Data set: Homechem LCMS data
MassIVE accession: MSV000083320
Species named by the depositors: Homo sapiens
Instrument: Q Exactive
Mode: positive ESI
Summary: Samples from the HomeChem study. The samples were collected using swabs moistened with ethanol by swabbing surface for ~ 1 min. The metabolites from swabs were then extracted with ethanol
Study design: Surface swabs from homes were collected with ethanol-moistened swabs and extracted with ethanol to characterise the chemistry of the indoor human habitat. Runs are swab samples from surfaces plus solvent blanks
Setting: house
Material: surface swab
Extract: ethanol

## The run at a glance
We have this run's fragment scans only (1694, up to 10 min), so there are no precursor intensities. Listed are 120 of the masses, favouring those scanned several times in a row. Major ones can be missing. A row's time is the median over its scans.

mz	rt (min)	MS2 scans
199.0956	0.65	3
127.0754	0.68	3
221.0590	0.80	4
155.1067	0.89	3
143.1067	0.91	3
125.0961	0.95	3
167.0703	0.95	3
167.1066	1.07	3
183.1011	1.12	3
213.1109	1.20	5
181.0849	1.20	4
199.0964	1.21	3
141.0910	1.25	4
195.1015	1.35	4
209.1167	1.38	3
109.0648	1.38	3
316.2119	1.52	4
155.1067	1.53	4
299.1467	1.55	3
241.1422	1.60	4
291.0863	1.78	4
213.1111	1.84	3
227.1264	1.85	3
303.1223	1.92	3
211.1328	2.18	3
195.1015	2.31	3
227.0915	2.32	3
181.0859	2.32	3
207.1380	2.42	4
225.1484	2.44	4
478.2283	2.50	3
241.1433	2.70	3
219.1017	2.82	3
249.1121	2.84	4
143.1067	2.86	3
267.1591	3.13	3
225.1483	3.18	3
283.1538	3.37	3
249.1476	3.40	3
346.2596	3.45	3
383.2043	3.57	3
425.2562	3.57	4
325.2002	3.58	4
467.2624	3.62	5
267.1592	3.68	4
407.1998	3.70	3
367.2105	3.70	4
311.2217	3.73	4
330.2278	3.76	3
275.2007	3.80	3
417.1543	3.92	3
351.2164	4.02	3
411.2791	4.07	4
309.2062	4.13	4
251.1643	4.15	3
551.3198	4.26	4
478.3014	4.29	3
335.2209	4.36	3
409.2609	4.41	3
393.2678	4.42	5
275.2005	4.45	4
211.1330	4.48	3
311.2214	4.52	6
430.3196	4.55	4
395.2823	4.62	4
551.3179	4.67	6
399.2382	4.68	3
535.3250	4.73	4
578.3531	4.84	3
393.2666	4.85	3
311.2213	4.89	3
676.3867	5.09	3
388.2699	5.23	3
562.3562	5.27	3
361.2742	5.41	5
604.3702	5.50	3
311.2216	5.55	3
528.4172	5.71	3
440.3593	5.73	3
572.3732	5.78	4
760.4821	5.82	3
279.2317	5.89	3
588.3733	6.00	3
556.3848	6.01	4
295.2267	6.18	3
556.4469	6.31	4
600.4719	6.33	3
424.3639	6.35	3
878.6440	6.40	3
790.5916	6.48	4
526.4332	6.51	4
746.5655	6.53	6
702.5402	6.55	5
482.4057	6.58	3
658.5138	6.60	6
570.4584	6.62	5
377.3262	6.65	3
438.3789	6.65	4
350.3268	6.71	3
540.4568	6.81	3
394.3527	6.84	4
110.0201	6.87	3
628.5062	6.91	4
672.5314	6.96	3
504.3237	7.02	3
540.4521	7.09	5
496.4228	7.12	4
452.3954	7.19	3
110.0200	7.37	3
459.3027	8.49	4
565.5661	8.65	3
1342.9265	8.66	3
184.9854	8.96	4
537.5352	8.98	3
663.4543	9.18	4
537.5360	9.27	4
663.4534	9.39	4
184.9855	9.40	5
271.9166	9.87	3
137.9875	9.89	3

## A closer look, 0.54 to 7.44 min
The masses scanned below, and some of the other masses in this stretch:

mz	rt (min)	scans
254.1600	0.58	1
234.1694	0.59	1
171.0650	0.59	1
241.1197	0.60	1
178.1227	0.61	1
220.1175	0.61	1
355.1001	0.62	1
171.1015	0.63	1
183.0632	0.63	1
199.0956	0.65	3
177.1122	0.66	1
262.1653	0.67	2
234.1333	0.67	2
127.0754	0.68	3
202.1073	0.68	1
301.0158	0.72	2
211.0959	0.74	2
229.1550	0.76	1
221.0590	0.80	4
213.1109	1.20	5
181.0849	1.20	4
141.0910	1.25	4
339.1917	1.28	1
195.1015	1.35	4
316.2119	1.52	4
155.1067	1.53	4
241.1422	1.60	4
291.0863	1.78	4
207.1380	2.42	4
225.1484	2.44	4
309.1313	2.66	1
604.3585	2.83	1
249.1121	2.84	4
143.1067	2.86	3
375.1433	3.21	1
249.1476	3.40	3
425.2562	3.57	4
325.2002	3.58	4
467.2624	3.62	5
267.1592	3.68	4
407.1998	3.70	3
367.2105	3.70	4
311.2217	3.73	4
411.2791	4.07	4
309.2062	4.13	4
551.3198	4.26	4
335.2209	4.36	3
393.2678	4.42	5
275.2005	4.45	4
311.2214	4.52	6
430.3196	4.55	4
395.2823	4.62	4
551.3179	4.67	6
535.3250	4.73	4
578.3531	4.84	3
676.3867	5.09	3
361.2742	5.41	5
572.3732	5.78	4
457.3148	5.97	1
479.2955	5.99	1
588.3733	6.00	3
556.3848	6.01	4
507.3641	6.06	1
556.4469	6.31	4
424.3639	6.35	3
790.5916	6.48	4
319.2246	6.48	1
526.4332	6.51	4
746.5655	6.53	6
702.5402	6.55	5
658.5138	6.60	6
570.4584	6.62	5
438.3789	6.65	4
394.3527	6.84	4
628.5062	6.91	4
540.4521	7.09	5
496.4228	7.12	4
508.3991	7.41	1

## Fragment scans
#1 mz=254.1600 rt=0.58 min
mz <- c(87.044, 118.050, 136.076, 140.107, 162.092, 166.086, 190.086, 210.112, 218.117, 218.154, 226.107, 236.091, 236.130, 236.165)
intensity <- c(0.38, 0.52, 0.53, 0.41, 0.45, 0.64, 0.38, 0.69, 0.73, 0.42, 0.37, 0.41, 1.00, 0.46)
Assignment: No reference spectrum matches. No confident formula.

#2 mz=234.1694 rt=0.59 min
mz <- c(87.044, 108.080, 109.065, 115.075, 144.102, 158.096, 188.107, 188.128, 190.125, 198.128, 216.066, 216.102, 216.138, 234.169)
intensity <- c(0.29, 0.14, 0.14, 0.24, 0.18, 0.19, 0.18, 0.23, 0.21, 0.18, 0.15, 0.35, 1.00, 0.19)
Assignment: Ion formula probably C11H24NO4+. This scan alone may not settle the call.

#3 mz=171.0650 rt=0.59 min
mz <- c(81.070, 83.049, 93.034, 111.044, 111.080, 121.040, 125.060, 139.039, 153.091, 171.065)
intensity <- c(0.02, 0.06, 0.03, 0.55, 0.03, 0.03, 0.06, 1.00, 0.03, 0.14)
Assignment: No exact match. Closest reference: 2,6-Dimethoxy-4-methylphenol, COc1cc(C)cc(OC)c1O ([M+H]+ 169.0859), shifted by +1.9793 (+O -CH2). Formula C8H10O4, [M+H]+. The link is tentative.
Peak formulas, by exact mass: m/z 171.065 C8H11O4+ (precursor) | m/z 139.039 C7H7O3+ | m/z 111.044 C6H7O2+ | m/z 93.034 C6H5O+ | m/z 83.049 C5H7O+ | m/z 81.070 C6H9+

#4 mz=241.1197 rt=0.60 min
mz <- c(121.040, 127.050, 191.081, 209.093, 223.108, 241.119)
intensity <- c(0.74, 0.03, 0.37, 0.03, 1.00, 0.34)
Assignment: Likely formula C11H16N2O4 ([M+H]+, ion C11H17N2O4+). (p = 0.92). Class: Pyridines and derivatives.
Peak formulas, by exact mass: m/z 241.119 C11H17N2O4+ (precursor) | m/z 223.108 C11H15N2O3+ | m/z 191.081 C10H11N2O2+ | m/z 121.040 C6H5N2O+

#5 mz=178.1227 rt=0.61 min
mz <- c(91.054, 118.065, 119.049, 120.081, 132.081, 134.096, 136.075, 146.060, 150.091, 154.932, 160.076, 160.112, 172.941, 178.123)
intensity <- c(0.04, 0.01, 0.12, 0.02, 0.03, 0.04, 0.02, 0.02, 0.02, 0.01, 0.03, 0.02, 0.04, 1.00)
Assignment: Ion formula C11H16NO+; adduct and structure open. This scan alone may not settle the call. (p = 0.98).
Possible structures for C11H16NO [M]+ (probability): 0.11 [(E)-2-(4-hydroxyphenyl)ethenyl]-trimethylazanium, C[N+](C)(C)C=Cc1ccc(O)cc1 | 0.09 trimethyl(phenacyl)azanium, C[N+](C)(C)CC(=O)c1ccccc1 | 0.05 trimethyl-(4-methylbenzoyl)azanium, Cc1ccc(C(=O)[N+](C)(C)C)cc1 | 0.05 (2-formylphenyl)methyl-trimethylazanium, C[N+](C)(C)Cc1ccccc1C=O | 0.70 not listed
Peak formulas, by exact mass: m/z 178.123 C11H16NO+ (precursor) | m/z 160.112 C11H14N+ | m/z 150.091 C9H12NO+ | m/z 136.075 C8H10NO+ | m/z 134.096 C9H12N+ | m/z 132.081 C9H10N+ | m/z 120.081 C8H10N+ | m/z 119.049 C8H7O+ | m/z 118.065 C8H8N+ | m/z 91.054 C7H7+

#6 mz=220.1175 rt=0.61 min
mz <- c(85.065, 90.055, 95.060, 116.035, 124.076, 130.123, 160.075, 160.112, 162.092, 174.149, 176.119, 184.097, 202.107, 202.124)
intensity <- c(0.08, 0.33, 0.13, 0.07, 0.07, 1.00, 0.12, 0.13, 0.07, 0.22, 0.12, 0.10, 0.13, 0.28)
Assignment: Tentatively pantothenic acid, CC(C)(CO)C(O)C(=O)NCCC(=O)O (C9H17NO5, [M+H]+). This scan alone may not settle the call. (p = 0.61).
Possible structures for C9H17NO5 [M+H]+ (probability): 0.61 pantothenic acid, CC(C)(CO)C(O)C(=O)NCCC(=O)O | 0.39 not listed
Peak formulas, by exact mass: m/z 202.107 C9H16NO4+ | m/z 184.097 C9H14NO3+ | m/z 130.123 C7H16NO+ | m/z 124.076 C7H10NO+ | m/z 116.035 C4H6NO3+ | m/z 90.055 C3H8NO2+ | m/z 85.065 C5H9O+

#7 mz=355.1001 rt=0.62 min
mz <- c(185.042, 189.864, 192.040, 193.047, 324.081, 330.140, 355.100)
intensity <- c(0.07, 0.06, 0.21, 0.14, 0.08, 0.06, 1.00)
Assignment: Tentatively Leonuriside A, COc1cc(O)cc(OC)c1OC1OC(CO)C(O)C(O)C1O or a related isomer (C14H20O9, [M+Na]+). (p = 0.52). Class: Organooxygen compounds.
Possible structures for C14H20O9 [M+Na]+ (probability): 0.32 Leonuriside A, COc1cc(O)cc(OC)c1OC1OC(CO)C(O)C(O)C1O | 0.16 Koaburaside, COc1cc(OC2OC(CO)C(O)C(O)C2O)cc(OC)c1O | 0.52 not listed
Peak formulas, by exact mass: m/z 355.100 C14H20NaO9+ (precursor) | m/z 324.081 C13H17NaO8+• | m/z 193.047 C8H10NaO4+ | m/z 192.040 C8H9NaO4+• | m/z 185.042 C6H10NaO5+

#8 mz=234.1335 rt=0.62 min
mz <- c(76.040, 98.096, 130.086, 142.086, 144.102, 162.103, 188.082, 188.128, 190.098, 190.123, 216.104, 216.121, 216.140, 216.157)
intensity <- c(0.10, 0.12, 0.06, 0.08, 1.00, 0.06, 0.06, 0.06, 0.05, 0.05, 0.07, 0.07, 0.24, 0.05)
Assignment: Likely formula C10H19NO5 ([M+H]+, ion C10H20NO5+). (p = 0.84). Class: Carboxylic acids and derivatives. This scan alone may not settle the call.
Possible structures for C10H19NO5 [M+H]+ (probability): 0.19 CC(C)CC(NC(C(=O)O)C(C)O)C(=O)O | 0.81 not listed
Peak formulas, by exact mass: m/z 188.128 C9H18NO3+ | m/z 144.102 C7H14NO2+ | m/z 142.086 C7H12NO2+ | m/z 130.086 C6H12NO2+ | m/z 98.096 C6H12N+ | m/z 76.040 C2H6NO2+

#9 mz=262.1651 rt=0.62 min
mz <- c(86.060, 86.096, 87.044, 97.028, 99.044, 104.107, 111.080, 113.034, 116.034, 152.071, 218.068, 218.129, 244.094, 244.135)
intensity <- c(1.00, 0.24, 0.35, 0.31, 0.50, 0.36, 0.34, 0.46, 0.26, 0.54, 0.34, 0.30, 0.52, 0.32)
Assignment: Likely formula C12H23NO5 ([M+H]+, ion C12H24NO5+). This scan alone may not settle the call. (p = 0.76).
Peak formulas, by exact mass: m/z 116.034 C4H6NO3+ | m/z 111.080 C7H11O+ | m/z 104.107 C5H14NO+ | m/z 99.044 C5H7O2+ | m/z 97.028 C5H5O2+ | m/z 87.044 C4H7O2+ | m/z 86.096 C5H12N+ | m/z 86.060 C4H8NO+

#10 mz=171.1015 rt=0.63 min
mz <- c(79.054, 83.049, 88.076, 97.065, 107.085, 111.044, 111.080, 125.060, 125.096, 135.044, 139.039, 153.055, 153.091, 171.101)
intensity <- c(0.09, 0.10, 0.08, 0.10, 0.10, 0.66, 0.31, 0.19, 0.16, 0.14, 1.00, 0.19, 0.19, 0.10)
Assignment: Likely formula C9H14O3 ([M+H]+, ion C9H15O3+). (p = 0.80).
Peak formulas, by exact mass: m/z 171.101 C9H15O3+ (precursor) | m/z 153.091 C9H13O2+ | m/z 125.060 C7H9O2+ | m/z 111.080 C7H11O+ | m/z 111.044 C6H7O2+ | m/z 107.085 C8H11+ | m/z 97.065 C6H9O+ | m/z 83.049 C5H7O+ | m/z 79.054 C6H7+

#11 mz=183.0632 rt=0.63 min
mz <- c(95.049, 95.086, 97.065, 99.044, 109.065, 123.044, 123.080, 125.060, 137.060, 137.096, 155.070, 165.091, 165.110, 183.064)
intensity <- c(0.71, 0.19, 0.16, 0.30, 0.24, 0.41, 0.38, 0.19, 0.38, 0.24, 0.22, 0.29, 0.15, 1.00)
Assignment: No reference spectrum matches. No confident formula. Fragments with one fitting formula: 155.070 C8H11O3+, 125.060 C7H9O2+, 123.044 C7H7O2+, 109.065 C7H9O+, 99.044 C5H7O2+, 97.065 C6H9O+, 95.086 C7H11+, 95.049 C6H7O+.

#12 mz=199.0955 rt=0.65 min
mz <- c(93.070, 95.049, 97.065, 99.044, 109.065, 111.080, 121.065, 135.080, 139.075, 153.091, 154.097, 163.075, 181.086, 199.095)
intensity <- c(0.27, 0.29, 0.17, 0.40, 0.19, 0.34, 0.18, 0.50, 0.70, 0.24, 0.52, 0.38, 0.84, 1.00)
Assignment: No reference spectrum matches. No confident formula. Neutral losses: H2O to 181.086, 2 H2O to 163.075, CH2O2 to 153.091, C2H4O2 to 139.075. Fragments with one fitting formula: 154.097 C7H12N3O+, 121.065 C8H9O+, 111.080 C7H11O+, 109.065 C7H9O+, 99.044 C5H7O2+, 97.065 C6H9O+, 95.049 C6H7O+, 93.070 C7H9+.

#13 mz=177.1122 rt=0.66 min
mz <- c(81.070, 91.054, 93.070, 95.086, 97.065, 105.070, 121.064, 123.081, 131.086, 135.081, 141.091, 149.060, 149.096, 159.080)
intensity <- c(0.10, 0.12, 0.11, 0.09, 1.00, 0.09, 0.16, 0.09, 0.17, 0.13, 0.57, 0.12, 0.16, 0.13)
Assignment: Likely formula C8H16O4 ([M+H]+, ion C8H17O4+). (p = 0.81).
Peak formulas, by exact mass: m/z 141.091 C8H13O2+ | m/z 105.070 C8H9+ | m/z 97.065 C6H9O+ | m/z 95.086 C7H11+ | m/z 93.070 C7H9+ | m/z 91.054 C7H7+ | m/z 81.070 C6H9+

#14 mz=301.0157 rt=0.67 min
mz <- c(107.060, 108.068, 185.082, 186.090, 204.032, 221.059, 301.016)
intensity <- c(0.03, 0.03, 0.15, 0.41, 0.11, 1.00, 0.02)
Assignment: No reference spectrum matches. Candidate ion formulas, none certain: C10H10ClN4O3S+ 0.40. Neutral losses: SO3 to 221.059.

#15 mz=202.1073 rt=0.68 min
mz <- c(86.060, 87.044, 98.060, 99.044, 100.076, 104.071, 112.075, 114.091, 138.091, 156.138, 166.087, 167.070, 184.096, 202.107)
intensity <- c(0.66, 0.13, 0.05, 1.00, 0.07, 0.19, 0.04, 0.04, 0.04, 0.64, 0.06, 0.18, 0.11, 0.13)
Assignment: Likely 4-(4-oxopentanoylamino)butanoic acid, CC(=O)CCC(=O)NCCCC(=O)O (C9H15NO4, [M+H]+). (p = 0.75). Class: Carboxylic acids and derivatives.
Possible structures for C9H15NO4 [M+H]+ (probability): 0.75 4-(4-oxopentanoylamino)butanoic acid, CC(=O)CCC(=O)NCCCC(=O)O | 0.25 not listed
Peak formulas, by exact mass: m/z 202.107 C9H16NO4+ (precursor) | m/z 184.096 C9H14NO3+ | m/z 167.070 C9H11O3+ | m/z 166.087 C9H12NO2+ | m/z 138.091 C8H12NO+ | m/z 114.091 C6H12NO+ | m/z 104.071 C4H10NO2+ | m/z 100.076 C5H10NO+ | m/z 99.044 C5H7O2+ | m/z 98.060 C5H8NO+ | m/z 87.044 C4H7O2+ | m/z 86.060 C4H8NO+

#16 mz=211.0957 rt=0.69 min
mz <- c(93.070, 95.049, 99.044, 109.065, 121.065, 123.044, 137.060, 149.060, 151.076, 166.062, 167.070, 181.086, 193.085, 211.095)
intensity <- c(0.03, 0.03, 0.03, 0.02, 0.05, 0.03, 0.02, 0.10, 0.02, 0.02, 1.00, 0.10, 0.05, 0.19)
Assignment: Ion formula probably C11H15O4+. This scan alone may not settle the call. (p = 0.69).
Peak formulas, by exact mass: m/z 211.095 C11H15O4+ (precursor) | m/z 193.085 C11H13O3+ | m/z 181.086 C10H13O3+ | m/z 167.070 C9H11O3+ | m/z 149.060 C9H9O2+ | m/z 121.065 C8H9O+

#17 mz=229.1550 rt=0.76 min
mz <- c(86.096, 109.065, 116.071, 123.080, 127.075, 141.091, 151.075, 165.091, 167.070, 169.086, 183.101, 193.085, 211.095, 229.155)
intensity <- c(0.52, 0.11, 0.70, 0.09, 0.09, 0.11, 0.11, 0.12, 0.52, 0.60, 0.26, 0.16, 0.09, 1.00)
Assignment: Likely formula C11H20N2O3 ([M+H]+, ion C11H21N2O3+). (p = 0.94). Class: Carboxylic acids and derivatives.
Peak formulas, by exact mass: m/z 229.155 C11H21N2O3+ (precursor) | m/z 183.101 C10H15O3+ | m/z 169.086 C9H13O3+ | m/z 165.091 C10H13O2+ | m/z 151.075 C9H11O2+ | m/z 141.091 C8H13O2+ | m/z 127.075 C7H11O2+ | m/z 116.071 C5H10NO2+ | m/z 109.065 C7H9O+ | m/z 86.096 C5H12N+

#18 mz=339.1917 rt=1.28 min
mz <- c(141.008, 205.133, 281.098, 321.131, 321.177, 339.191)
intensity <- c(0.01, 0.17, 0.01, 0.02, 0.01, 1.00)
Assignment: Ion formula probably C17H27N2O5+. (p = 0.52).
Peak formulas, by exact mass: m/z 339.191 C17H27N2O5+ (precursor) | m/z 205.133 C12H17N2O+

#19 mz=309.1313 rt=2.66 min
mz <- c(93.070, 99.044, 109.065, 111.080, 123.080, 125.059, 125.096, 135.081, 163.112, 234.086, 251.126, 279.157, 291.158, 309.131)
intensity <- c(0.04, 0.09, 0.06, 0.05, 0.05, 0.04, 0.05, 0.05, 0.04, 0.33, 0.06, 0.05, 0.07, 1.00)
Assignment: Likely formula C14H22O6 ([M+Na]+, ion C14H22NaO6+). (p = 0.96). Class: Benzene and substituted derivatives.
Possible structures for C14H22O6 [M+Na]+ (probability): 0.52 COc1cc(CCCO)cc(OC)c1OC(CO)CO | 0.48 not listed
Peak formulas, by exact mass: m/z 309.131 C14H22NaO6+ (precursor) | m/z 234.086 C11H15NaO4+• | m/z 163.112 C11H15O+ | m/z 125.059 C7H9O2+ | m/z 111.080 C7H11O+ | m/z 109.065 C7H9O+ | m/z 99.044 C5H7O2+ | m/z 93.070 C7H9+

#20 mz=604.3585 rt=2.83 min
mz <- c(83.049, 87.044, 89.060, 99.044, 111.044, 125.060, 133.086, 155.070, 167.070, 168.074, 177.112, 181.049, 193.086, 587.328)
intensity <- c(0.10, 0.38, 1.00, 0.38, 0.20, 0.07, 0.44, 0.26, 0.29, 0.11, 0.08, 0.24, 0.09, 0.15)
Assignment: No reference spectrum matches. Candidate ion formulas, none certain: C32H50N3O8+ 0.39. Fragments with one fitting formula: 155.070 C8H11O3+, 133.086 C6H13O3+, 125.060 C7H9O2+, 111.044 C6H7O2+, 99.044 C5H7O2+, 89.060 C4H9O2+, 87.044 C4H7O2+, 83.049 C5H7O+. Commonly read as 133.086 (polyethylene glycol unit), 89.060 (polyethylene glycol unit), though other structures fit.

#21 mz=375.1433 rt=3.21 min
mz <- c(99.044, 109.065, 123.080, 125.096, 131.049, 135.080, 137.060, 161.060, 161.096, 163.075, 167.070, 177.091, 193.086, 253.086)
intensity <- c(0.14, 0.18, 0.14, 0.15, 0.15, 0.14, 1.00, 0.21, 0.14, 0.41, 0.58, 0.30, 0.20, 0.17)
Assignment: Ion formula C20H23O7+; adduct and structure open. (p = 1.00).
Peak formulas, by exact mass: m/z 253.086 C16H13O3+ | m/z 193.086 C11H13O3+ | m/z 177.091 C11H13O2+ | m/z 167.070 C9H11O3+ | m/z 163.075 C10H11O2+ | m/z 161.096 C11H13O+ | m/z 161.060 C10H9O2+ | m/z 137.060 C8H9O2+ | m/z 131.049 C9H7O+ | m/z 109.065 C7H9O+ | m/z 99.044 C5H7O2+

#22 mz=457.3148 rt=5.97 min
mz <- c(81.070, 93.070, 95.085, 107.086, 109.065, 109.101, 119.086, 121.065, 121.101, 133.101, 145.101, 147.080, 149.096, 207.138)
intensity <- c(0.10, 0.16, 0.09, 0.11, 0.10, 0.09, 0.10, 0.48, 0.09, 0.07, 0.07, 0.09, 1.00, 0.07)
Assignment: Ion C25H45O7+; neutral C25H44O7, RDBE 4; structure open.
Peak formulas, by exact mass: m/z 207.138 C13H19O2+ | m/z 149.096 C10H13O+ | m/z 147.080 C10H11O+ | m/z 145.101 C11H13+ | m/z 133.101 C10H13+ | m/z 121.065 C8H9O+ | m/z 119.086 C9H11+ | m/z 109.101 C8H13+ | m/z 109.065 C7H9O+ | m/z 107.086 C8H11+ | m/z 95.085 C7H11+ | m/z 93.070 C7H9+ | m/z 81.070 C6H9+

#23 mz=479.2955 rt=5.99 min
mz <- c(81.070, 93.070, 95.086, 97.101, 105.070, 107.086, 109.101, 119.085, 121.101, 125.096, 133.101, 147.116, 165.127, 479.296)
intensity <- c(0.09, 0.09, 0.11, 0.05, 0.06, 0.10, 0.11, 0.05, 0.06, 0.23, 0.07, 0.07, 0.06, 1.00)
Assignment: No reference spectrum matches. Candidate ion formulas, none certain: C34H39O2+ 0.34. Fragments with one fitting formula: 165.127 C11H17O+, 147.116 C11H15+, 133.101 C10H13+, 119.085 C9H11+, 109.101 C8H13+, 107.086 C8H11+, 105.070 C8H9+, 97.101 C7H13+, 95.086 C7H11+, 93.070 C7H9+, 81.070 C6H9+.

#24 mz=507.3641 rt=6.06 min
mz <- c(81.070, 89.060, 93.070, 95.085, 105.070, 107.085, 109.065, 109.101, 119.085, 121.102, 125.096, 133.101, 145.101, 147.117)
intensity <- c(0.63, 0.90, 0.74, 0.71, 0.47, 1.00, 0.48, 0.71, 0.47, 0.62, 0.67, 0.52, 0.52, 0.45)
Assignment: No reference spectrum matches. No confident formula. Fragments with one fitting formula: 147.117 C11H15+, 145.101 C11H13+, 133.101 C10H13+, 119.085 C9H11+, 109.101 C8H13+, 109.065 C7H9O+, 107.085 C8H11+, 105.070 C8H9+, 95.085 C7H11+, 93.070 C7H9+, 89.060 C4H9O2+, 81.070 C6H9+. Commonly read as 89.060 (polyethylene glycol unit), though other structures fit.

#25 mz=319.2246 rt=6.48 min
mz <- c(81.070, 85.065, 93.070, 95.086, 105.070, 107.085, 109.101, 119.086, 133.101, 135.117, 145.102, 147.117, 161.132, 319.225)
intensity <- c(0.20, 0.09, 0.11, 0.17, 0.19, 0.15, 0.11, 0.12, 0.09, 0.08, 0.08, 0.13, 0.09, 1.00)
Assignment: Ion formula C18H32NaO3+; adduct and structure open. Another ion of the same compound would help confirm this. (p = 0.92).
Peak formulas, by exact mass: m/z 319.225 C18H32NaO3+ (precursor) | m/z 161.132 C12H17+ | m/z 147.117 C11H15+ | m/z 145.102 C11H13+ | m/z 135.117 C10H15+ | m/z 133.101 C10H13+ | m/z 119.086 C9H11+ | m/z 109.101 C8H13+ | m/z 107.085 C8H11+ | m/z 105.070 C8H9+ | m/z 95.086 C7H11+ | m/z 93.070 C7H9+ | m/z 85.065 C5H9O+ | m/z 81.070 C6H9+

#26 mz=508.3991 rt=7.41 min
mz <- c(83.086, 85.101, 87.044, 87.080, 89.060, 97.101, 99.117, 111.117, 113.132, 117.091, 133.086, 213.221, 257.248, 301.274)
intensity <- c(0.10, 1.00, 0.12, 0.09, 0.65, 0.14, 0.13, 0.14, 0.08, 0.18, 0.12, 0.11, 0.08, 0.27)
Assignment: Ion formula probably C30H54NO5+. (p = 0.83).
Peak formulas, by exact mass: m/z 301.274 C18H37O3+ | m/z 257.248 C16H33O2+ | m/z 213.221 C14H29O+ | m/z 117.091 C6H13O2+ | m/z 113.132 C8H17+ | m/z 111.117 C8H15+ | m/z 99.117 C7H15+ | m/z 97.101 C7H13+ | m/z 87.080 C5H11O+ | m/z 87.044 C4H7O2+ | m/z 85.101 C6H13+ | m/z 83.086 C6H11+

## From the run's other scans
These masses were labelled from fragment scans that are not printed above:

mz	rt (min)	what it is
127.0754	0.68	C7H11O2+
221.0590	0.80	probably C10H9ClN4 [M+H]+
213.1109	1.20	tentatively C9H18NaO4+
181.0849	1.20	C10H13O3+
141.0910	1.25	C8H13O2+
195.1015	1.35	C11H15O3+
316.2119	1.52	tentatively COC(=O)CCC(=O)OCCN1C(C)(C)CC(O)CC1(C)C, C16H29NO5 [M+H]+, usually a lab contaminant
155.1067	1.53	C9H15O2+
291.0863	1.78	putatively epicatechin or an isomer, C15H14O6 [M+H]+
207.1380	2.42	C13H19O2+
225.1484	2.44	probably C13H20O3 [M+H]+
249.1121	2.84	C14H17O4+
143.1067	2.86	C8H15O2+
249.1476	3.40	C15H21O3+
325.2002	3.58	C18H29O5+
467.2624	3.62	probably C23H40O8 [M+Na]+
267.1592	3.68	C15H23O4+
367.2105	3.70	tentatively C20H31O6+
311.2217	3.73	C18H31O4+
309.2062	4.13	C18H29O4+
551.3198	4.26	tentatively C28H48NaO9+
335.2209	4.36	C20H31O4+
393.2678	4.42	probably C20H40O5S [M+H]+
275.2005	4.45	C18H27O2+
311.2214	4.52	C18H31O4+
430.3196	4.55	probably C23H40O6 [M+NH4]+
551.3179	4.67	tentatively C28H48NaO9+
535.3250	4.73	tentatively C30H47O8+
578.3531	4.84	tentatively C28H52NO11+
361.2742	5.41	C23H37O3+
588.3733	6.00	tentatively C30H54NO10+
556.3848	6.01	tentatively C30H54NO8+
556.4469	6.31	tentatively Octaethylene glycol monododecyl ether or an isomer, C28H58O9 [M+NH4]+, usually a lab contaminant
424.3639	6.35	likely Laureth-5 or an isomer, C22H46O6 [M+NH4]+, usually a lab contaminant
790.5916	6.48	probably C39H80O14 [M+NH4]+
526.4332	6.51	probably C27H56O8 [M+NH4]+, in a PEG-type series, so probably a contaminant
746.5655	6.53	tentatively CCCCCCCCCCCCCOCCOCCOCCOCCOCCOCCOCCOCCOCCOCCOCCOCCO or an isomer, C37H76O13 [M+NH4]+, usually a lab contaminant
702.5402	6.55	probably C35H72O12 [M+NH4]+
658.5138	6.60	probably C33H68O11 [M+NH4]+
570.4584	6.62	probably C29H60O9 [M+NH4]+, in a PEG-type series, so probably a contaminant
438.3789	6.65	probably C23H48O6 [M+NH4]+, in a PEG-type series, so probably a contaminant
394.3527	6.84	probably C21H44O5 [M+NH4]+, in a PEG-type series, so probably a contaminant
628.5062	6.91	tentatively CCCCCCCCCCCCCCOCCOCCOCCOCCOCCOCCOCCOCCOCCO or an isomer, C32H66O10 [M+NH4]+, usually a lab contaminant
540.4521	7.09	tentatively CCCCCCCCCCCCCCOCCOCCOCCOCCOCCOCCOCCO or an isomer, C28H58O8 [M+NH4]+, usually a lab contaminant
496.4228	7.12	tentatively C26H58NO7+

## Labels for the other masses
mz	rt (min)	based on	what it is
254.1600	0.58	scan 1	unassigned
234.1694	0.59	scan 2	tentatively C11H24NO4+
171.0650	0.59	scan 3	probably C8H10O4 [M+H]+
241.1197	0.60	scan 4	probably C11H16N2O4 [M+H]+
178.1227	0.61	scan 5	probably C11H16NO+
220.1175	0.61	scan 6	tentatively pantothenic acid, C9H17NO5 [M+H]+
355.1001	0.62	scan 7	tentatively Leonuriside A or an isomer, C14H20O9 [M+Na]+
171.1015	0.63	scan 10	probably C9H14O3 [M+H]+
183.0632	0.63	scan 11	unassigned
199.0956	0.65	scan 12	unassigned
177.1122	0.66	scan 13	probably C8H16O4 [M+H]+
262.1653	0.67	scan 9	probably C12H23NO5 [M+H]+
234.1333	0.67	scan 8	probably C10H19NO5 [M+H]+
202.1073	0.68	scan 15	likely 4-(4-oxopentanoylamino)butanoic acid, C9H15NO4 [M+H]+
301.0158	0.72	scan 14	unassigned
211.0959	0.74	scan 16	tentatively C11H15O4+
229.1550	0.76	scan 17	probably C11H20N2O3 [M+H]+
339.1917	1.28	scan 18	tentatively C17H27N2O5+
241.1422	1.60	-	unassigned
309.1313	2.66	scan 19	probably C14H22O6 [M+Na]+
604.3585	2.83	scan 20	unassigned
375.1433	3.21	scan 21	C20H23O7+
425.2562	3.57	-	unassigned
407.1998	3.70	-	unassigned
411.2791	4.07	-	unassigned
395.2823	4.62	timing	probably [M+H-H2O]+ of the molecule that gives 430.3196 (C23H40O6)
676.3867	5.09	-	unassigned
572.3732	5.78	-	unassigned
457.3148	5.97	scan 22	C25H45O7+
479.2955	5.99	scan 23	unassigned
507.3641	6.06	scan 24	unassigned
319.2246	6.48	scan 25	probably C18H32NaO3+
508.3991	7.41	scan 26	tentatively C30H54NO5+

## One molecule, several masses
- At 4.55 min, 2 masses probably come from one molecule, C23H40O6: 430.3196 [M+NH4]+ and 395.2823 [M+H-H2O]+.